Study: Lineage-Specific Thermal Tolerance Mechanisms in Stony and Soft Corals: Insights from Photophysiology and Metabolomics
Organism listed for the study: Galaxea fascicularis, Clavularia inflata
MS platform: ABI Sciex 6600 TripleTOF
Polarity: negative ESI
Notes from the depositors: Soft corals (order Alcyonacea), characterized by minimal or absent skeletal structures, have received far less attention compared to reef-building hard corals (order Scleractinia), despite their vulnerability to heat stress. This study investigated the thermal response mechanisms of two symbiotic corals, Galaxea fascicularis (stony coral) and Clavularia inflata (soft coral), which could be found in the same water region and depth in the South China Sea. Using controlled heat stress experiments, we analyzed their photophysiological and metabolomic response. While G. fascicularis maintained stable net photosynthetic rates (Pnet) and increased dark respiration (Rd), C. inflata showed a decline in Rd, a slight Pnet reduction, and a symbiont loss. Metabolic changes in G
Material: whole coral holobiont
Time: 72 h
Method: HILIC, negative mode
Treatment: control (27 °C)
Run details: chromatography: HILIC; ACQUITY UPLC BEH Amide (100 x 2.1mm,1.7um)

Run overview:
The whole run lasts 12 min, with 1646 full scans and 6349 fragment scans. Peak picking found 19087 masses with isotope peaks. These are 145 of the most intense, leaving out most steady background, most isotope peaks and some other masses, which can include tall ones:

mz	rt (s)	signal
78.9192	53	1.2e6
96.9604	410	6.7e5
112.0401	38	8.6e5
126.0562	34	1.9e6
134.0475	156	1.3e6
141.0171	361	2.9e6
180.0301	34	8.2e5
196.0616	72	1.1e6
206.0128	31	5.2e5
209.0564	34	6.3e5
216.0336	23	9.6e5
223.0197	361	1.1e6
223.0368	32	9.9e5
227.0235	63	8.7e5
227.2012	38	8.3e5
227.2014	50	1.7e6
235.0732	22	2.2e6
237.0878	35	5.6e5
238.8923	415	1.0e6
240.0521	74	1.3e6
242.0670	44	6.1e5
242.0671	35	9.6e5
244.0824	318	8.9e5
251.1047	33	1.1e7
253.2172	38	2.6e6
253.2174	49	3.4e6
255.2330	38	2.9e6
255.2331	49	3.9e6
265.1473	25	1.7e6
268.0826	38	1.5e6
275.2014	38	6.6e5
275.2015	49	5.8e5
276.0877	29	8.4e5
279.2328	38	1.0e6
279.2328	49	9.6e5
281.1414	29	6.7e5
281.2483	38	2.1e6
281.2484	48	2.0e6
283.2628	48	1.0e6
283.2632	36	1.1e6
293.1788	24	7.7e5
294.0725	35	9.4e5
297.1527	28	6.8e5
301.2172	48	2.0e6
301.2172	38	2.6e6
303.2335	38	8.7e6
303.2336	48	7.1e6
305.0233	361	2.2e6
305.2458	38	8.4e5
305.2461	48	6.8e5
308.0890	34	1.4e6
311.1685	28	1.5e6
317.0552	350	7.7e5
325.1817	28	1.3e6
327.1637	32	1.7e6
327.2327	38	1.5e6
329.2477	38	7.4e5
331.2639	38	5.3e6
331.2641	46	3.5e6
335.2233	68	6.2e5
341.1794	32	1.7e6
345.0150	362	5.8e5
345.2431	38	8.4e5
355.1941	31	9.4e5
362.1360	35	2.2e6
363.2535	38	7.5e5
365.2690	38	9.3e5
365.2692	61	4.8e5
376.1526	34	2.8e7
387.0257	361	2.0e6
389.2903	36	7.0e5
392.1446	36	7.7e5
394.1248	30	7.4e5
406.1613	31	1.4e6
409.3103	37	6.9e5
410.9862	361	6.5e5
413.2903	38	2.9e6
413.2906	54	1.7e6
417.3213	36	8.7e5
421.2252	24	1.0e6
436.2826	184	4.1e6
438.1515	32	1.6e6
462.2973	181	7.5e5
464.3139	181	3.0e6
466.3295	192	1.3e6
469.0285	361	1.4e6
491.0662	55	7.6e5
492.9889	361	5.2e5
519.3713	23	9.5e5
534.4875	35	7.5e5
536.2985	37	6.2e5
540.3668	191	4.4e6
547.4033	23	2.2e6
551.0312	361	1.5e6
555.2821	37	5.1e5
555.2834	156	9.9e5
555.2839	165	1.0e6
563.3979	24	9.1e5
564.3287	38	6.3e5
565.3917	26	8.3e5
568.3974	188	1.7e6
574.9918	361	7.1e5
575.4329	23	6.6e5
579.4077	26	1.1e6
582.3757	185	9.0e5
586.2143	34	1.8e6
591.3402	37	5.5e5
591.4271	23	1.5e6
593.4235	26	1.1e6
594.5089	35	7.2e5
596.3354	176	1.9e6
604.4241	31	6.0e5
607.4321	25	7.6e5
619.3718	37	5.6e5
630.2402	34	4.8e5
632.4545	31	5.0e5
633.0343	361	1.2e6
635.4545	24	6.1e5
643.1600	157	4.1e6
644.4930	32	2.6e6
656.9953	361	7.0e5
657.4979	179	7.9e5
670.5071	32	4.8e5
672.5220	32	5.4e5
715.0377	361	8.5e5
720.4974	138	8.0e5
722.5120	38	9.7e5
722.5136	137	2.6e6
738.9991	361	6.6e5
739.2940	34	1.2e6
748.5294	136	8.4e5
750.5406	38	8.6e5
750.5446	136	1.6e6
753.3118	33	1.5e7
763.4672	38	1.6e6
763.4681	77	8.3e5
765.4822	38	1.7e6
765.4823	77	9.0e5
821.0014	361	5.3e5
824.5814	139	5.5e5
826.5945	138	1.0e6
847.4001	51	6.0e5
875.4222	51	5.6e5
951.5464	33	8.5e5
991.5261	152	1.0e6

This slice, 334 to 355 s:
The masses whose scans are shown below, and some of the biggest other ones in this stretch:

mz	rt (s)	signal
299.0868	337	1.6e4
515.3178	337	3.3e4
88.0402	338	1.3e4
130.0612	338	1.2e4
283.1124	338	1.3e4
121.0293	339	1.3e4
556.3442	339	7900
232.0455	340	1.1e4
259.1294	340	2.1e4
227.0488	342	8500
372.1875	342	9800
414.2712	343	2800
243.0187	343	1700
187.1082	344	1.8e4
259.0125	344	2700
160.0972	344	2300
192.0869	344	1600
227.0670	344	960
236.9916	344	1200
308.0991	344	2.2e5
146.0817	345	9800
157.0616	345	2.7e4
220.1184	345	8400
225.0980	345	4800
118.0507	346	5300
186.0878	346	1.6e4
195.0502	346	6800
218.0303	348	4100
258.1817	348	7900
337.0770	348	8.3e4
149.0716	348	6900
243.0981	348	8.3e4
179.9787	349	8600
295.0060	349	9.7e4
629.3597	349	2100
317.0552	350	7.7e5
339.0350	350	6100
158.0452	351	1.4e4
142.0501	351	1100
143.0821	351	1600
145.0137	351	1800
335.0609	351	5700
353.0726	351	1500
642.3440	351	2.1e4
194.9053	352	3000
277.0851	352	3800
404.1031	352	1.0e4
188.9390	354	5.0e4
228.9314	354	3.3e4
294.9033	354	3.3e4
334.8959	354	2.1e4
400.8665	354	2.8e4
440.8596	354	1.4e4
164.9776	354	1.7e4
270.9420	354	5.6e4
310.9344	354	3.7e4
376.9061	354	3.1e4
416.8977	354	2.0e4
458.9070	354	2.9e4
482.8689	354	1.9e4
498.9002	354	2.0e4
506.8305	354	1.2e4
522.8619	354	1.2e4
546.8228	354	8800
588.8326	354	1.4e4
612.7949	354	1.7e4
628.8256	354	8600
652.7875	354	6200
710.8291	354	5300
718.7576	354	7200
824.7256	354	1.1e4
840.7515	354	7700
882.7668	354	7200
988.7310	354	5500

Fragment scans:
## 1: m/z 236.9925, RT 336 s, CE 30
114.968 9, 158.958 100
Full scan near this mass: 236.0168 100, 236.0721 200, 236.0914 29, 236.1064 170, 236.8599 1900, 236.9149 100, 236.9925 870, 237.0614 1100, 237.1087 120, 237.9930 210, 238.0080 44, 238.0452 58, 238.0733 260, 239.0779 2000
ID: Likely inorganic or metal-containing ion. A better scan would help confirm this. Confidence 0.78. The spectrum may be mixed.

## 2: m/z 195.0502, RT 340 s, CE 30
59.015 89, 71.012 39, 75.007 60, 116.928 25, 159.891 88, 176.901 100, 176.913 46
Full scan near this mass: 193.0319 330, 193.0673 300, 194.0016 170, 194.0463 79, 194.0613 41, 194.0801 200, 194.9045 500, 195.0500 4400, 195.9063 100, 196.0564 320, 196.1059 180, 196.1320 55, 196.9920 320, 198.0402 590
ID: The ion is C6H11O7-. A better scan would help confirm this. Much of the strong signal is not assigned to this ion.

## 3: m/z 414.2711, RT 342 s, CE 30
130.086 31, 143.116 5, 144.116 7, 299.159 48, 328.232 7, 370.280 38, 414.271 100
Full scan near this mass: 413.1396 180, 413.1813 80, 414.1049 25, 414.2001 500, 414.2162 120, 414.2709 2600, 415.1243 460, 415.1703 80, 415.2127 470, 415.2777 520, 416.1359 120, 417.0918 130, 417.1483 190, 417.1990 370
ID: Precursor loses CO2 to 370.280. Formula: undetermined. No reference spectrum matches.

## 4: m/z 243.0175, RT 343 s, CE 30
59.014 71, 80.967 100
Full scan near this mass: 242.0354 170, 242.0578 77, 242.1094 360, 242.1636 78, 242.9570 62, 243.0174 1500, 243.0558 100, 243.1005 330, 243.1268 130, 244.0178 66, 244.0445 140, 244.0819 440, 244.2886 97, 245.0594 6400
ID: The ion is C6H11O8S-. A better scan would help confirm this. Much of the strong signal is not assigned to this ion.

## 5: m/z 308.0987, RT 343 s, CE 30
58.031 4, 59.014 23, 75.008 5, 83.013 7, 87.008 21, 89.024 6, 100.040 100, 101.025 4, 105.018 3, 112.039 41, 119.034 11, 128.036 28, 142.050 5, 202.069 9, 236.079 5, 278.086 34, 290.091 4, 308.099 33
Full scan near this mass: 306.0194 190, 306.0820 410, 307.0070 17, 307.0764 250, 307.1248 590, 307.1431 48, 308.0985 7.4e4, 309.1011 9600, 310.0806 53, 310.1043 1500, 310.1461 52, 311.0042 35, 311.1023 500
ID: Likely formula C11H19NO9 ([M-H]-, ion C11H18NO9-). Confidence 0.99.
Ranked candidates for C11H19NO9 [M-H]-:
  CC(=O)NC1C(OC(CO)C(=O)O)OC(CO)C(O)C1O (in silico): 0.15
  CC(=O)N(C(CO)C(=O)O)C1OC(CO)C(O)C(O)C1O: 0.04
  something else: 0.81
Peak formulas, by exact mass:
  m/z 308.099 C11H18NO9- precursor
  m/z 290.091 C11H16NO8-
  m/z 278.086 C10H16NO8-
  m/z 236.079 C8H14NO7-
  m/z 142.050 C6H8NO3-
  m/z 128.036 C5H6NO3-
  m/z 119.034 C4H7O4-
  m/z 112.039 C5H6NO2-
  m/z 101.025 C4H5O3-
  m/z 100.040 C4H6NO2-
  m/z 89.024 C3H5O3-
  m/z 87.008 C3H3O3-
  m/z 83.013 C4H3O2-
  m/z 75.008 C2H3O3-
  m/z 59.014 C2H3O2-
  m/z 58.031 C2H4NO-

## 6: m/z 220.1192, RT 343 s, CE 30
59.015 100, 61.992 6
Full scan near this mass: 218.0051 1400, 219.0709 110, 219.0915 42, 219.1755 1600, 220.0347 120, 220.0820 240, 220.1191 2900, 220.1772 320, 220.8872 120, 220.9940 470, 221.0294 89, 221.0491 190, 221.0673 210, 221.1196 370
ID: Likely formula C9H19NO5 ([M-H]-, ion C9H18NO5-). Confidence 0.85.
Peak formulas, by exact mass:
  m/z 59.015 C2H3O2-

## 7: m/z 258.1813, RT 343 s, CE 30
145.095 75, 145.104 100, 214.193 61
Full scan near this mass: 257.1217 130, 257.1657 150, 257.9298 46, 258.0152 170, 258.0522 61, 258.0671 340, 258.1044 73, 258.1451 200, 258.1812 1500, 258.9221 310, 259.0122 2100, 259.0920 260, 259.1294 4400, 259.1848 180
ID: The ion is C12H24N3O3-. A better scan would help confirm this. Much of the strong signal is not assigned to this ion.

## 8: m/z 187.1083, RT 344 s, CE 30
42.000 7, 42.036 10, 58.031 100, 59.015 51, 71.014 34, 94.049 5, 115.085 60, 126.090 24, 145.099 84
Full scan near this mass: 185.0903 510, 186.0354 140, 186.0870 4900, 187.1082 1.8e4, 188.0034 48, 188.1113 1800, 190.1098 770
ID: The ion is C8H15N2O3-. Confidence 1.00. Class: Carboxylic acids and derivatives.
Peak formulas, by exact mass:
  m/z 145.099 C6H13N2O2-
  m/z 71.014 C3H3O2-
  m/z 59.015 C2H3O2-
  m/z 58.031 C2H4NO-
  m/z 42.036 C2H4N-
  m/z 42.000 CNO-

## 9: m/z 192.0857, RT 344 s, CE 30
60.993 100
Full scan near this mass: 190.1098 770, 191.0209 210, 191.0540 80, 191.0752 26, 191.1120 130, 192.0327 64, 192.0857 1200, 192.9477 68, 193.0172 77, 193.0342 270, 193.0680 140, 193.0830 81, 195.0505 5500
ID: Tentative composition C7H14NO5-. A better scan would help confirm this. Confidence 0.87.
Peak formulas, by exact mass:
  m/z 60.993 CHO3-

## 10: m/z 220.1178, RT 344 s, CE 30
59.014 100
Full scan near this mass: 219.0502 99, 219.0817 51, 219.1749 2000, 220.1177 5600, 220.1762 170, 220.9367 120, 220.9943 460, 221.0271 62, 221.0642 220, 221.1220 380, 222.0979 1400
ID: Likely formula C9H19NO5 ([M-H]-, ion C9H18NO5-). A better scan would help confirm this. Confidence 0.79.
Peak formulas, by exact mass:
  m/z 59.014 C2H3O2-

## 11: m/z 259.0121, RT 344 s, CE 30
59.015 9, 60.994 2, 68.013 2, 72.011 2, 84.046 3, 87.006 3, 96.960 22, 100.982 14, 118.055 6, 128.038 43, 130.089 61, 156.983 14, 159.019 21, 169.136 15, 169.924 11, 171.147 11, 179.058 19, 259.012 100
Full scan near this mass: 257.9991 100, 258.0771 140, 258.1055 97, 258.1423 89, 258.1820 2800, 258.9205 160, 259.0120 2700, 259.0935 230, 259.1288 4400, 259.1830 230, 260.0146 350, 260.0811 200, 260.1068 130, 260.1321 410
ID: Precursor loses C6H10O5 to 96.960. Fragments with one fitting formula: 59.015 C2H3O2-. Formula: undetermined. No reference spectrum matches. The spectrum may be mixed.

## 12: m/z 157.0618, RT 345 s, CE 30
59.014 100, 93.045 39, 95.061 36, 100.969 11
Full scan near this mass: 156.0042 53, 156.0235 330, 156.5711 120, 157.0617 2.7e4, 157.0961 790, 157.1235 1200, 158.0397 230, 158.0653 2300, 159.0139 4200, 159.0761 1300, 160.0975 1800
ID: The ion is C6H9N2O3-. Confidence 0.90.
Ranked candidates for C6H10N2O3 [M-H]-:
  5-hydroxyectoine, CC1=NC(C(=O)O)C(O)CN1: 0.26
  5-hydroxyiminopiperidine-2-carboxylic acid, O=C(O)C1CCC(=NO)CN1: 0.09
  2-(3-oxopiperazin-2-yl)acetic acid, O=C(O)CC1NCCNC1=O: 0.06
  something else: 0.59
Peak formulas, by exact mass:
  m/z 95.061 C5H7N2-
  m/z 93.045 C5H5N2-
  m/z 59.014 C2H3O2-

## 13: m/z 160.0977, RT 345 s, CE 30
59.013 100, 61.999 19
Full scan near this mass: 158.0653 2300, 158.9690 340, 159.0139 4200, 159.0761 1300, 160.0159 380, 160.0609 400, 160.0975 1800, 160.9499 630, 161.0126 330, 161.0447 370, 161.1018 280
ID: [M-H]- of C7H15NO3; a weak lead is Carnitine, C[N+](C)(C)CC(O)CC(=O)O or something close to it. A better scan would help confirm this. Confidence 0.61.
Ranked candidates:
  Carnitine, C[N+](C)(C)CC(O)CC(=O)O as [M-H]-: 0.44
  7-amino-3-hydroxyheptanoic acid, NCCCCC(O)CC(=O)O as [M-H]- (in silico): 0.03
  something else: 0.53
Peak formulas, by exact mass:
  m/z 59.013 C2H3O2-

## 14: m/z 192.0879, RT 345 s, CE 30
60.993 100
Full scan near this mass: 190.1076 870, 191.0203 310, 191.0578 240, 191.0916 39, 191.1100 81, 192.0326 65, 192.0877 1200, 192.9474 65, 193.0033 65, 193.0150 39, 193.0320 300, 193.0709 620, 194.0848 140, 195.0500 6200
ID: Tentative composition C7H14NO5-. Confidence 0.89.
Peak formulas, by exact mass:
  m/z 60.993 CHO3-

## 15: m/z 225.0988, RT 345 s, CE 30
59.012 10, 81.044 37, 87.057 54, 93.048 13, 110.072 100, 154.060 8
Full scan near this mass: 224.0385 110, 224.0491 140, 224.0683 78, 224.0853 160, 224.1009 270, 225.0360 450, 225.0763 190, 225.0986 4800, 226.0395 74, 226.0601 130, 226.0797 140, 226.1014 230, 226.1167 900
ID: Likely formula C9H14N4O3 ([M-H]-, ion C9H13N4O3-). Confidence 0.95. Class: Carboxylic acids and derivatives.
Ranked candidates for C9H14N4O3 [M-H]-:
  Alanylhistidine, CC(N)C(=O)NC(Cc1cnc[nH]1)C(=O)O: 0.42
  Carnosine, NCCC(=O)NC(Cc1cnc[nH]1)C(=O)O: 0.34
  something else: 0.24
Peak formulas, by exact mass:
  m/z 110.072 C5H8N3-
  m/z 87.057 C3H7N2O-
  m/z 81.044 C4H5N2-

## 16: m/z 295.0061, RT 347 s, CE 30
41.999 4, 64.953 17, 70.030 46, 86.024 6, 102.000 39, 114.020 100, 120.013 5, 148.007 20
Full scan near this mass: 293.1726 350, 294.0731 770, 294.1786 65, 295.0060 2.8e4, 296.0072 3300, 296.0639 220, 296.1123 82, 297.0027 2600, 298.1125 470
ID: Likely formula C8H12N2O6S2 ([M-H]-, ion C8H11N2O6S2-). Confidence 0.99.
Ranked candidates for C8H12N2O6S2 [M-H]-:
  O=CNC(CSSCC(NC=O)C(=O)O)C(=O)O: 0.48
  O=CNC(CSSCC(C=O)NC(=O)O)C(=O)O: 0.12
  NC(CSSCC(C(=O)O)N(C=O)C=O)C(=O)O: 0.06
  something else: 0.34
Peak formulas, by exact mass:
  m/z 148.007 C4H6NO3S-
  m/z 120.013 C3H6NO2S-
  m/z 114.020 C4H4NO3-
  m/z 86.024 C3H4NO2-
  m/z 70.030 C3H4NO-
  m/z 64.953 HS2-

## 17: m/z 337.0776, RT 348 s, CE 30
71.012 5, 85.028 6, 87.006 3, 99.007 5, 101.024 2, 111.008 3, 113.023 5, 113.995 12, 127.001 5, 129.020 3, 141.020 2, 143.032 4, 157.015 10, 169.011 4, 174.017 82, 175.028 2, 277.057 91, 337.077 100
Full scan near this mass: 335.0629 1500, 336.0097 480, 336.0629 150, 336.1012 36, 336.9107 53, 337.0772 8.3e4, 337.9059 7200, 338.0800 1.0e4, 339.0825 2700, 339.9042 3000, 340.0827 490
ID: Formula C12H18O11, ion [M-H]-. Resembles ascorbyl glucoside (O=C1OC(C(O)CO)C(O)=C1OC1OC(CO)C(O)C(O)C1O) but not peak for peak; possibly an isomer.
Peak formulas, by exact mass:
  m/z 337.077 C12H17O11- precursor
  m/z 277.057 C10H13O9-
  m/z 157.015 C6H5O5-
  m/z 129.020 C5H5O4-
  m/z 113.023 C5H5O3-
  m/z 99.007 C4H3O3-

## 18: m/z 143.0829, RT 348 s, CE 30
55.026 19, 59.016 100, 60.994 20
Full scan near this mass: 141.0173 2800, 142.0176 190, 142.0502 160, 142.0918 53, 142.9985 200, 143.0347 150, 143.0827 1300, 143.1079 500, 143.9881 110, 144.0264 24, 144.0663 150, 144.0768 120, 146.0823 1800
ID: Tentative composition C6H11N2O2-. Much of the strong signal is not assigned to this ion.

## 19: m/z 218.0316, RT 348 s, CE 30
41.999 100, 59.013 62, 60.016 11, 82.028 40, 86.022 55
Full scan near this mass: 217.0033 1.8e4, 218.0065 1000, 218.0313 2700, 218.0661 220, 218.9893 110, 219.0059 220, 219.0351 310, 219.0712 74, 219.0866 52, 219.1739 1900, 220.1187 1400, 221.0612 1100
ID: Precursor loses C6H8O6 to 41.999. Fragments with one fitting formula: 59.013 C2H3O2-. Formula: undetermined. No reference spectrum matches.

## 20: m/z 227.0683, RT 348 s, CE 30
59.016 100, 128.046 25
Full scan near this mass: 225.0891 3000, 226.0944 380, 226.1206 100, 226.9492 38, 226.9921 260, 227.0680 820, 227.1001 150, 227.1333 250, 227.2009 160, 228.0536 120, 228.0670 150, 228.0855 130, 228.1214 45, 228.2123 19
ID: Tentative composition C9H11N2O5-. Possibly formed in the source. Much of the strong signal is not assigned to this ion. The spectrum may be mixed.

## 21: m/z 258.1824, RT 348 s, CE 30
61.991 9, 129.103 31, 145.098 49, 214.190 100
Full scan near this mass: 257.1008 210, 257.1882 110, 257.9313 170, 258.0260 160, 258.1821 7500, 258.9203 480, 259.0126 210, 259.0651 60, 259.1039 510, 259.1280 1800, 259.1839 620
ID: Likely formula C12H25N3O3 ([M-H]-, ion C12H24N3O3-). Confidence 0.99. Class: Carboxylic acids and derivatives.
Ranked candidates for C12H25N3O3 [M-H]-:
  isoleucyl-lysine, CCC(C)C(N)C(=O)NC(CCCCN)C(=O)O: 0.19
  leucyllysine, CC(C)CC(N)C(=O)NC(CCCCN)C(=O)O: 0.12
  2-amino-6-(6-aminohexanoylamino)hexanoic acid, NCCCCCC(=O)NCCCCC(N)C(=O)O: 0.04
  something else: 0.65
Peak formulas, by exact mass:
  m/z 214.190 C11H24N3O-
  m/z 145.098 C6H13N2O2-
  m/z 129.103 C6H13N2O-

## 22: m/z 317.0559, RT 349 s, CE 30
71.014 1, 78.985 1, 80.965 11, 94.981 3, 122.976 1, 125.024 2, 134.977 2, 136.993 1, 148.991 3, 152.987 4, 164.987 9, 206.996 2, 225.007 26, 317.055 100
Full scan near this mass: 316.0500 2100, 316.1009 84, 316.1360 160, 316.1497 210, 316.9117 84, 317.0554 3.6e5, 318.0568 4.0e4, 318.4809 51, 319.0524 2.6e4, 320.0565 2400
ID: Likely formula C9H18O10S ([M-H]-, ion C9H17O10S-). Confidence 0.99.
Ranked candidates for C9H18O10S [M-H]-:
  O=S(=O)(O)CC1OC(OCC(O)CO)C(O)C(O)C1O: 0.44
  O=S(=O)(O)CC1OC(OC(CO)CO)C(O)C(O)C1O: 0.19
  something else: 0.37
Peak formulas, by exact mass:
  m/z 317.055 C9H17O10S- precursor
  m/z 225.007 C6H9O7S-
  m/z 206.996 C6H7O6S-
  m/z 164.987 C4H5O5S-
  m/z 152.987 C3H5O5S-
  m/z 148.991 C4H5O4S-
  m/z 134.977 C3H3O4S-
  m/z 125.024 C6H5O3-
  m/z 94.981 CH3O3S-
  m/z 80.965 HO3S-

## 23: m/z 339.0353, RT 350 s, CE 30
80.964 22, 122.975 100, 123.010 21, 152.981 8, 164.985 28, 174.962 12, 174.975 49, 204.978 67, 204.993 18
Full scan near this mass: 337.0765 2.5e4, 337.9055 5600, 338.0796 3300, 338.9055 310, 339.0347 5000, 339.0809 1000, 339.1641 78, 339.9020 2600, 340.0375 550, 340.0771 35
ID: Comes out with scan 22, and together they fit one molecule, C9H18O10S, as [M-H]- there and [M+Na-2H]- here. That would make the ion C9H16NaO10S-.
Peak formulas, by exact mass:
  m/z 204.978 C4H6NaO6S-
  m/z 123.010 C3H7O3S-
  m/z 122.975 C2H3O4S-
  m/z 80.964 HO3S-

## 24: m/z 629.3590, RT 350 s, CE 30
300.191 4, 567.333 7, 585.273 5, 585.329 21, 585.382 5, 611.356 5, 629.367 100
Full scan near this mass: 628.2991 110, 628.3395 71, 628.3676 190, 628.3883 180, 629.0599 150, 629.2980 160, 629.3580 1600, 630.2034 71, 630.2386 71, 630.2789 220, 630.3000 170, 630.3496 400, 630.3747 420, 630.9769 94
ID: Candidate ion formulas, none certain: C36H54O7P- 0.25. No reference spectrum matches.

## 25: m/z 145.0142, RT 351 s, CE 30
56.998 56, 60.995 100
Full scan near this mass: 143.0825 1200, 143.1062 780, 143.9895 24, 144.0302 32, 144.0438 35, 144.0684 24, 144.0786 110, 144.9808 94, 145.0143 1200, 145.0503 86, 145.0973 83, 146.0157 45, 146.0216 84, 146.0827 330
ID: The ion is C5H5O5-. A better scan would help confirm this. Much of the strong signal is not assigned to this ion.

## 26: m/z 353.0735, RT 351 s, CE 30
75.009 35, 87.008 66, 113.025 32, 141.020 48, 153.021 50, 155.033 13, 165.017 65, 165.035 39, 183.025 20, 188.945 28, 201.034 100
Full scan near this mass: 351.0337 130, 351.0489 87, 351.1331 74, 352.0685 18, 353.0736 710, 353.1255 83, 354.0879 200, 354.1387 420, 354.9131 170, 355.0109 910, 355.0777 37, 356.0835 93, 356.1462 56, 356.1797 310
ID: Fragments with one fitting formula: 113.025 C5H5O3-, 87.008 C3H3O3-, 75.009 C2H3O3-. Candidate ion formulas, none certain: C13H13N4O8- 0.33; C11H18N2O9P- 0.13. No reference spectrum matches.

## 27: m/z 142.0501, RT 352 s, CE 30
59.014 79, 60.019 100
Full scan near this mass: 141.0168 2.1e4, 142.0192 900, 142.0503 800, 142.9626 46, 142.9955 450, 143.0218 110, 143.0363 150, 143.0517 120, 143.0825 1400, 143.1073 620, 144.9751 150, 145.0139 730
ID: Likely formula C6H9NO3 ([M-H]-, ion C6H8NO3-). Much of the strong signal is not assigned to this ion. The spectrum may be mixed.

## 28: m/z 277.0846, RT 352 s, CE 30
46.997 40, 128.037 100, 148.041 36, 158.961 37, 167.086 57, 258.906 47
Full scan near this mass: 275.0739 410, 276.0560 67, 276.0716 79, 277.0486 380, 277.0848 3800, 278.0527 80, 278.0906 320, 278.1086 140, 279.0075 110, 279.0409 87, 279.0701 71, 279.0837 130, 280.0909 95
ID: [M-H]- of C10H18N2O5S; a weak lead is gamma-Glutamylmethionine, CSCCC(NC(=O)CCC(N)C(=O)O)C(=O)O or something close to it. Confidence 0.63.
Ranked candidates for C10H18N2O5S [M-H]-:
  gamma-Glutamylmethionine, CSCCC(NC(=O)CCC(N)C(=O)O)C(=O)O: 0.23
  something else: 0.77
Peak formulas, by exact mass:
  m/z 148.041 C8H6NO2-
  m/z 128.037 C5H6NO3-
  m/z 46.997 CH3S-

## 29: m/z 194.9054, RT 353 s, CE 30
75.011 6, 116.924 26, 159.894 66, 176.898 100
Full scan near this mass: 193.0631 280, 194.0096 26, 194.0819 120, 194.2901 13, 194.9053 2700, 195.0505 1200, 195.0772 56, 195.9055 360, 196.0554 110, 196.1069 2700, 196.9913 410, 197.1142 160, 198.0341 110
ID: Likely inorganic or metal-containing ion. Confidence 0.80.

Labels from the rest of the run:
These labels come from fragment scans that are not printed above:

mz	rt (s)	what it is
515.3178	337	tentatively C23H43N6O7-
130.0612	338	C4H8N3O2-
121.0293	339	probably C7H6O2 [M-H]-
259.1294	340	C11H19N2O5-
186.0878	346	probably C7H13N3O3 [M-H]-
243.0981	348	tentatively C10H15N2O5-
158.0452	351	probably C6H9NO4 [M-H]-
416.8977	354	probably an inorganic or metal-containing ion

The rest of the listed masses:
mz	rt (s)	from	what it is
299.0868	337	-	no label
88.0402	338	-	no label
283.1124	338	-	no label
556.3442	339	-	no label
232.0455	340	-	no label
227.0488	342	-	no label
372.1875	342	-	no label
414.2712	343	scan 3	no label
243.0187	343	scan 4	probably C6H11O8S- (the spectrum may be mixed)
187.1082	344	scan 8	C8H15N2O3-
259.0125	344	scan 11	no label
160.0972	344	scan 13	tentatively Carnitine or an isomer, C7H15NO3 [M-H]-
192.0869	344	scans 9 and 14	tentatively C7H14NO5-
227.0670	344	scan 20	tentatively C9H11N2O5- (the spectrum may be mixed)
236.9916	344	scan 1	probably an inorganic or metal-containing ion
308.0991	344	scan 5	probably C11H19NO9 [M-H]-
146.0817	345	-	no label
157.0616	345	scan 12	C6H9N2O3-
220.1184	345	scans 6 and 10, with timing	probably [M+CH3COO]- of the molecule that gives 160.0972 (tentatively Carnitine or an isomer)
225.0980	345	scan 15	probably C9H14N4O3 [M-H]-
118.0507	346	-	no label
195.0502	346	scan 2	probably C6H11O7- (the spectrum may be mixed)
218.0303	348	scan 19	no label
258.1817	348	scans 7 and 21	probably C12H25N3O3 [M-H]-
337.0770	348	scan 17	tentatively ascorbyl glucoside or an isomer, C12H18O11 [M-H]-
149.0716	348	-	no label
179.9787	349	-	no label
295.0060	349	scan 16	probably C8H12N2O6S2 [M-H]-
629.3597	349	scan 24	no label
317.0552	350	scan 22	probably C9H18O10S [M-H]-
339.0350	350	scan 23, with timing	probably [M+Na-2H]- of the molecule that gives 317.0552 (C9H18O10S)
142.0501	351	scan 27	probably C6H9NO3 [M-H]- (the spectrum may be mixed)
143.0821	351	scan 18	tentatively C6H11N2O2- (the spectrum may be mixed)
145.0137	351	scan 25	probably C5H5O5- (the spectrum may be mixed)
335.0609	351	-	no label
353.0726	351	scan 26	no label
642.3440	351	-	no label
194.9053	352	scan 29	probably an inorganic or metal-containing ion
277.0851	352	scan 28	tentatively gamma-Glutamylmethionine or an isomer, C10H18N2O5S [M-H]-
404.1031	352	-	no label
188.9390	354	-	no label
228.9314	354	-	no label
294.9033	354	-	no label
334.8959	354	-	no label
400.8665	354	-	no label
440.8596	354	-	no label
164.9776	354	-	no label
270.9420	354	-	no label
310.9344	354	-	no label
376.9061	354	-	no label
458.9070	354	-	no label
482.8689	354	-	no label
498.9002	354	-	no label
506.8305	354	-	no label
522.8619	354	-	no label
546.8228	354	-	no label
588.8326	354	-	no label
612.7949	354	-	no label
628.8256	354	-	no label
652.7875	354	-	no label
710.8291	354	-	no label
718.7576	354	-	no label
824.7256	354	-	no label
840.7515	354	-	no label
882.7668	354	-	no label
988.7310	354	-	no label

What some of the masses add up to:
- At 344 s, 2 masses probably come from one molecule, tentatively Carnitine or an isomer (C7H15NO3): 160.0972 [M-H]- and 220.1184 [M+CH3COO]-.
- At 350 s, 2 masses probably come from one molecule, C9H18O10S: 317.0552 [M-H]- and 339.0350 [M+Na-2H]-.